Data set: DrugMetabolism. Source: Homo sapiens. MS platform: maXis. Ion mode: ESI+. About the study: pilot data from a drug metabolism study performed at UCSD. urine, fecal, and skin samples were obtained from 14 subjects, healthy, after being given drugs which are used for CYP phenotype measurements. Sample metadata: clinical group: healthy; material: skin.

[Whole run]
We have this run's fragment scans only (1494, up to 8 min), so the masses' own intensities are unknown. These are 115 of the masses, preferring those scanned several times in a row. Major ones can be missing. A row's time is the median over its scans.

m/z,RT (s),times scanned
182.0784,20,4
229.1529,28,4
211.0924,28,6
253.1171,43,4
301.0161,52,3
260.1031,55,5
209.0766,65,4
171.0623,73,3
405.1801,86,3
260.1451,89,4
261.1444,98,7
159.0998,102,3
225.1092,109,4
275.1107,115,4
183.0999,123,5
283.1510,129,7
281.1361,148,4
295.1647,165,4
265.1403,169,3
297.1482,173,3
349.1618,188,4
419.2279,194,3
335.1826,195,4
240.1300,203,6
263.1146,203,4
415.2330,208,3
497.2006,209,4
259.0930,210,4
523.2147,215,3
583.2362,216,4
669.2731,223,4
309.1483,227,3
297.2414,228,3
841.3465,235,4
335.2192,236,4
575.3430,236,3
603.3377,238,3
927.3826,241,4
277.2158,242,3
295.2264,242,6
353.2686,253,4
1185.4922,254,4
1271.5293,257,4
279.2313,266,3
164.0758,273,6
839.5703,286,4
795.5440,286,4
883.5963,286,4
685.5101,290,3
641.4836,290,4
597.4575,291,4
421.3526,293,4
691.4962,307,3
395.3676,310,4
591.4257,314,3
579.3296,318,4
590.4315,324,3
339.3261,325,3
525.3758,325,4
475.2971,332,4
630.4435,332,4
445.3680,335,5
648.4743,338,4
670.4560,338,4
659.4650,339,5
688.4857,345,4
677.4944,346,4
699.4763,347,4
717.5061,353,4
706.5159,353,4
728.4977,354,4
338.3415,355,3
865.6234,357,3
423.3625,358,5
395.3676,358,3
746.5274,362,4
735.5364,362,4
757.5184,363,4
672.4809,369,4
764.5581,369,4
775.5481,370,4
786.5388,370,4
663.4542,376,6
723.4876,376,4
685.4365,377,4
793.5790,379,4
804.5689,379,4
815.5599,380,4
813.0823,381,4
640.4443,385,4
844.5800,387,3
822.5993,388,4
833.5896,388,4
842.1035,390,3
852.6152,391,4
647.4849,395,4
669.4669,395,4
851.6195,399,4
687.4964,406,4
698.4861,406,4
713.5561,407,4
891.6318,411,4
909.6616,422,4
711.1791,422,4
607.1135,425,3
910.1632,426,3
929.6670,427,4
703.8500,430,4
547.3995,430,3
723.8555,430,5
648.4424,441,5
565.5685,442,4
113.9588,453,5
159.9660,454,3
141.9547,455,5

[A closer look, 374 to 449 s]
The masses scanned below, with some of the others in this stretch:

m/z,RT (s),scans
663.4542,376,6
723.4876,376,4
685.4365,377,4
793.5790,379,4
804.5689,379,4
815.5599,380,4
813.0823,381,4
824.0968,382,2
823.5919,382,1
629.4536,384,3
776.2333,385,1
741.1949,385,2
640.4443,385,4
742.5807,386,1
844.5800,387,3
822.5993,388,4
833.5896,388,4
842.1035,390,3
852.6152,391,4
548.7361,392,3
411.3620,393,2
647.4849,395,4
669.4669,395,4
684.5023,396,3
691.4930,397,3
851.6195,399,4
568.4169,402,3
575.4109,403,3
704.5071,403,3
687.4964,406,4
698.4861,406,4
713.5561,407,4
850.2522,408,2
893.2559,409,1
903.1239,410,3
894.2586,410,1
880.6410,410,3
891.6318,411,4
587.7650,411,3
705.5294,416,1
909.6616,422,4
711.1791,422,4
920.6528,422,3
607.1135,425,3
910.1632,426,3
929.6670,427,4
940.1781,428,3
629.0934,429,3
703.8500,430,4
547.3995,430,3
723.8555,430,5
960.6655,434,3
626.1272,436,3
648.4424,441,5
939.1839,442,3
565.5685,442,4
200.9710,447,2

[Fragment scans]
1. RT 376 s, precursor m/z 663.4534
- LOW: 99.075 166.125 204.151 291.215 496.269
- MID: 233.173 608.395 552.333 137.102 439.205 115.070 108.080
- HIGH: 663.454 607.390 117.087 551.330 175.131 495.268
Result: Composition C42H64O4P+; not identified further. A better scan would help confirm this.

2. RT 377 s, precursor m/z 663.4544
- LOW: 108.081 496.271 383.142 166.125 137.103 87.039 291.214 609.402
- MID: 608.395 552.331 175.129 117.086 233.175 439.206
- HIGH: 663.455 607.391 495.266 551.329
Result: [M+H]+ of C42H63O4P. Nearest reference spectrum Tris(2,4-di-tert-butylphenyl)phosphate, CC(C)(C)c1ccc(OP(=O)(Oc2ccc(C(C)(C)C)cc2C(C)(C)C)Oc2ccc(C(C)(C)C)cc2C(C)(C)C)c(C(C)(C)C)c1; the fit is partial, so an isomer is as likely.
Fragment ions:
  663.455 C42H64O4P+ precursor
  609.402 C38H58O4P+ loss of C4H6
  607.391 C38H56O4P+ loss of C4H8
  551.329 C34H48O4P+ loss of C8H16
  495.266 C30H40O4P+ loss of C12H24
  439.206 C26H32O4P+
  383.142 C22H24O4P+

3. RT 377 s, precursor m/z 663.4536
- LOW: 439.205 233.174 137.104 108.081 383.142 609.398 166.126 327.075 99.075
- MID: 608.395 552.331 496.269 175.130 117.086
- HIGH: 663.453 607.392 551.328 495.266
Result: [M+H]+ of C42H63O4P. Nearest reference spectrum Tris(2,4-di-tert-butylphenyl)phosphate, CC(C)(C)c1ccc(OP(=O)(Oc2ccc(C(C)(C)C)cc2C(C)(C)C)Oc2ccc(C(C)(C)C)cc2C(C)(C)C)c(C(C)(C)C)c1; the fit is partial, so an isomer is as likely.
Fragment ions:
  663.453 C42H64O4P+ precursor
  607.392 C38H56O4P+ loss of C4H8
  551.328 C34H48O4P+ loss of C8H16
  495.266 C30H40O4P+ loss of C12H24
  439.205 C26H32O4P+
  383.142 C22H24O4P+
  327.075 C18H16O4P+

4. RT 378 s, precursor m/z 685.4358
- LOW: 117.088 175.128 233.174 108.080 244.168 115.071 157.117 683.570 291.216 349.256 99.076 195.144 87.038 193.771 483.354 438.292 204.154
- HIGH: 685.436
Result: Comes out with scan 2, and together they fit one molecule, C42H63O4P, as [M+H]+ there and [M+Na]+ here. The ion is then C42H63NaO4P+.

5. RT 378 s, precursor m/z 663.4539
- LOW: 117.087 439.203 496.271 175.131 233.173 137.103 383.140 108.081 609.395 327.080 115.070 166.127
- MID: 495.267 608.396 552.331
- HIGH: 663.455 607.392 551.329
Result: [M+H]+ of C42H63O4P. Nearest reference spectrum Tris(2,4-di-tert-butylphenyl)phosphate, CC(C)(C)c1ccc(OP(=O)(Oc2ccc(C(C)(C)C)cc2C(C)(C)C)Oc2ccc(C(C)(C)C)cc2C(C)(C)C)c(C(C)(C)C)c1; the fit is partial, so an isomer is as likely.
Fragment ions:
  607.392 C38H56O4P+ loss of C4H8
  551.329 C34H48O4P+ loss of C8H16
  495.267 C30H40O4P+ loss of C12H24
  439.203 C26H32O4P+
  383.140 C22H24O4P+

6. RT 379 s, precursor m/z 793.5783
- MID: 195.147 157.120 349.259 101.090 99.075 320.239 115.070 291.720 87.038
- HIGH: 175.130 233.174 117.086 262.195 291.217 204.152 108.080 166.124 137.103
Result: Tentative composition C44H83NaO8P+. Another ion of the same compound would help confirm this.

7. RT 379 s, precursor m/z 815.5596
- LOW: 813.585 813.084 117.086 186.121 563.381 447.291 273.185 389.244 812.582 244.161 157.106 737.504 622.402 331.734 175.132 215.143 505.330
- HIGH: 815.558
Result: Tentative composition C46H81NaO8P+. Another ion of the same compound would help confirm this.

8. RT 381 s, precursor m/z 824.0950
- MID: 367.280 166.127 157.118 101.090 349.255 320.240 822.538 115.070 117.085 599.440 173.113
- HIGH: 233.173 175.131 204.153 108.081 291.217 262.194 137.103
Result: Small ions: 108.081 C7H10N+. Formula: undetermined. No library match.

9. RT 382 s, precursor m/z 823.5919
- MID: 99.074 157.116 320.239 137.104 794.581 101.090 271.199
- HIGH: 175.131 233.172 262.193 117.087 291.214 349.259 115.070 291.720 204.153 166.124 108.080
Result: Tentatively the lipid PC 38:6 (C46H80NO8P, [M+NH4]+). Another ion of the same compound would help confirm this.
Fragment ions:
  291.214 C15H31O5+
  271.199 C14H27N2O3+
  233.172 C12H25O4+
  175.131 C9H19O3+
  108.080 C7H10N+

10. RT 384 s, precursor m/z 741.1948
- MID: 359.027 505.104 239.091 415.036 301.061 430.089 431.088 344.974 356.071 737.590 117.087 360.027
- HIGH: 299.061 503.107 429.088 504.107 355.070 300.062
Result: Reads as siloxane background ion.

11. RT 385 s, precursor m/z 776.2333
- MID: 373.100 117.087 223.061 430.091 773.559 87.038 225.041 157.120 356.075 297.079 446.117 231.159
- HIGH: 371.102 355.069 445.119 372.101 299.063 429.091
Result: Reads as siloxane background ion. A better scan would help confirm this.

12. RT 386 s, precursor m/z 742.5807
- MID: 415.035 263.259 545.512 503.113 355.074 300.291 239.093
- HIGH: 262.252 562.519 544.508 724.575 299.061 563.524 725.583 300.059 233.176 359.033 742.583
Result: Ion C42H80NO9+, likely [M+H]+ of C42H79NO9; structure open.
Fragment ions:
  742.583 C42H80NO9+ precursor
  724.575 C42H78NO8+ loss of H2O
  562.519 C36H68NO3+ loss of C6H12O6
  544.508 C36H66NO2+ loss of C6H14O7
  300.291 C18H38NO2+
  262.252 C18H32N+

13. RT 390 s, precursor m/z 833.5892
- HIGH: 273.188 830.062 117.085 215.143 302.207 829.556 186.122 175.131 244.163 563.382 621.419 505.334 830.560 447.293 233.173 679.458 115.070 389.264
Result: Tentative composition C48H83NO8P+. What was isolated is the M+1 isotope of that ion.

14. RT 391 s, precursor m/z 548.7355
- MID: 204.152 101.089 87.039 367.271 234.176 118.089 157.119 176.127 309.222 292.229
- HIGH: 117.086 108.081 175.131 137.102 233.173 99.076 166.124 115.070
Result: Small ions: 108.081 C7H10N+. Formula: undetermined. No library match.

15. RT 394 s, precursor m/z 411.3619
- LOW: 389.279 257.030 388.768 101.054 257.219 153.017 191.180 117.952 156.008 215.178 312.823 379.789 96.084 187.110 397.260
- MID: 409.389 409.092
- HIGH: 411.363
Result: Tentative composition C29H47O+. A better scan would help confirm this.

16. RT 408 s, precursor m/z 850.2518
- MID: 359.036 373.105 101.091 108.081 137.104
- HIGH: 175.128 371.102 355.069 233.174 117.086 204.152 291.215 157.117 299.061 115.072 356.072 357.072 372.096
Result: Reads as siloxane background ion. A better scan would help confirm this.

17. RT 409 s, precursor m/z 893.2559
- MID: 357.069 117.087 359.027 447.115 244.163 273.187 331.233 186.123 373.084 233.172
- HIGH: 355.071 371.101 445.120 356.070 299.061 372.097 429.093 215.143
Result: Reads as siloxane background ion. A better scan would help confirm this.

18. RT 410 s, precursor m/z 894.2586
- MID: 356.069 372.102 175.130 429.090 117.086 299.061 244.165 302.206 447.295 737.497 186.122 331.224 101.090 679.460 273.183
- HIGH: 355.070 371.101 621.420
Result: Reads as siloxane background ion. A better scan would help confirm this.

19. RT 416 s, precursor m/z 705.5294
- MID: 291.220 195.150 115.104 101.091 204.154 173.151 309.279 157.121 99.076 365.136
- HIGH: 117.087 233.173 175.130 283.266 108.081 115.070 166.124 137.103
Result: Small ions: 166.124 C10H16NO+, 108.081 C7H10N+. Formula: undetermined. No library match.

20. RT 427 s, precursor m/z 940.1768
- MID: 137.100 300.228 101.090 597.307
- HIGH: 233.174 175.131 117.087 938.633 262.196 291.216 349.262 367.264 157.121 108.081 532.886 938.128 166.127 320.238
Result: Small ions: 108.081 C7H10N+. Formula: undetermined. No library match.

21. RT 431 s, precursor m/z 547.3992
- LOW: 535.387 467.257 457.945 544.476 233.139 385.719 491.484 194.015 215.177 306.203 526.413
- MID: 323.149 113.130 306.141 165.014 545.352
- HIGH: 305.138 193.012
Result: Ion C33H55O6+, likely [M+H]+ of C33H54O6; structure open. Class: Benzene and substituted derivatives.
Fragment ions:
  323.149 C17H23O6+
  305.138 C17H21O5+
  233.139 C11H21O5+
  215.177 C16H23+
  193.012 C9H5O5+
Chance of each structure for C33H54O6 [M+H]+:
  Tris(2-ethylhexyl)trimellitate, CCCCC(CC)COC(=O)c1ccc(C(=O)OCC(CC)CCCC)c(C(=O)OCC(CC)CCCC)c1 (0.27)
  trioctyl benzene-1,2,4-tricarboxylate, CCCCCCCCOC(=O)c1ccc(C(=O)OCCCCCCCC)c(C(=O)OCCCCCCCC)c1 (0.18)
  tris(2-methylheptyl) benzene-1,2,4-tricarboxylate, CCCCCC(C)COC(=O)c1ccc(C(=O)OCC(C)CCCCC)c(C(=O)OCC(C)CCCCC)c1 (0.08)
  CCCCCC(C)COC(=O)c1ccc(C(=O)OCCC(C)CCCC)c(C(=O)OCCCCC(C)CC)c1 (0.03)
  none of these (0.44)

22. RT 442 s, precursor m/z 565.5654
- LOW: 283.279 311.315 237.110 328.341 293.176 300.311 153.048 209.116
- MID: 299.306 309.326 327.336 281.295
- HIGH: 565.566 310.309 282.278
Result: [M+H]+ of C36H72N2O2; probably N-[2-(hexadecanoylamino)ethyl]octadecanamide, CCCCCCCCCCCCCCCCCC(=O)NCCNC(=O)CCCCCCCCCCCCCCC or a near isomer.
Fragment ions:
  565.566 C36H73N2O2+ precursor
  327.336 C20H43N2O+
  310.309 C20H40NO+
  309.326 C20H41N2+
  299.306 C18H39N2O+
  282.278 C18H36NO+
  281.295 C18H37N2+

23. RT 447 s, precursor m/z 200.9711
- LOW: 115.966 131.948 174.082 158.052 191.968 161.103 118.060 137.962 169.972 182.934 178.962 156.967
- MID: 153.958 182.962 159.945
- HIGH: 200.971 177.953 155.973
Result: Reads as inorganic or metal-containing ion. A better scan would help confirm this.

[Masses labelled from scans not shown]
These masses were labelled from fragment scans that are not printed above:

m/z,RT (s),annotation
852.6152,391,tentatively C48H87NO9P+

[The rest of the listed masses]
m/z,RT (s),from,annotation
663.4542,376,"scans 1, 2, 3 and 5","tentatively Tris(2,4-di-tert-butylphenyl)phosphate or an isomer, C42H63O4P [M+H]+, usually a lab contaminant"
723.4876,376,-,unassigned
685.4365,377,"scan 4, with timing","probably [M+Na]+ of the molecule that gives 663.4542 (tentatively Tris(2,4-di-tert-butylphenyl)phosphate or an isomer), usually a lab contaminant"
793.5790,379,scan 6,tentatively C44H83NaO8P+
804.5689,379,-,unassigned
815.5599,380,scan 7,tentatively C46H81NaO8P+
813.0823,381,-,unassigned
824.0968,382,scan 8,unassigned
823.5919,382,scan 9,"tentatively PC 38:6, C46H80NO8P [M+NH4]+"
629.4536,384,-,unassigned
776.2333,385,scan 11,probably a siloxane background ion
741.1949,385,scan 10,probably a siloxane background ion
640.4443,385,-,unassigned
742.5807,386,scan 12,probably C42H79NO9 [M+H]+
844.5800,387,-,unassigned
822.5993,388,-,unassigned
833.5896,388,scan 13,perhaps an isotope peak of C48H83NO8P+
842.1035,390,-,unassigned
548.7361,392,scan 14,unassigned
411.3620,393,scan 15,tentatively C29H47O+
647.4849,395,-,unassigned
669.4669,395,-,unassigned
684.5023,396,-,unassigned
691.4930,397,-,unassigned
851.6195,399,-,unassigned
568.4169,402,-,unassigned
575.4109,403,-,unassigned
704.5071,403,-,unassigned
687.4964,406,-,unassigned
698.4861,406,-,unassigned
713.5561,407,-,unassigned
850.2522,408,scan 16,probably a siloxane background ion
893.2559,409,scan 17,probably a siloxane background ion
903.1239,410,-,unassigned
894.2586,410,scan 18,probably a siloxane background ion
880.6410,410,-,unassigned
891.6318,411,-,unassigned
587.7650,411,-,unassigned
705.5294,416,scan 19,unassigned
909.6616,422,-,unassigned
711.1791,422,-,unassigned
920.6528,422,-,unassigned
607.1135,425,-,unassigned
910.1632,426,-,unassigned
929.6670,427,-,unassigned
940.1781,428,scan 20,unassigned
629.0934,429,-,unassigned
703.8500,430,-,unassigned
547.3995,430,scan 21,probably C33H54O6 [M+H]+
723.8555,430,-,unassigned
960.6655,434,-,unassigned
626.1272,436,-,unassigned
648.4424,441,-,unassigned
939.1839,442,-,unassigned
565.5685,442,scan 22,"likely N-[2-(hexadecanoylamino)ethyl]octadecanamide or an isomer, C36H72N2O2 [M+H]+, usually a lab contaminant"
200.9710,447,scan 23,probably an inorganic or metal-containing ion

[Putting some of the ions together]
- At 376 s, 2 masses probably come from one molecule, tentatively Tris(2,4-di-tert-butylphenyl)phosphate or an isomer (C42H63O4P), usually a lab contaminant: 663.4542 [M+H]+ and 685.4365 [M+Na]+.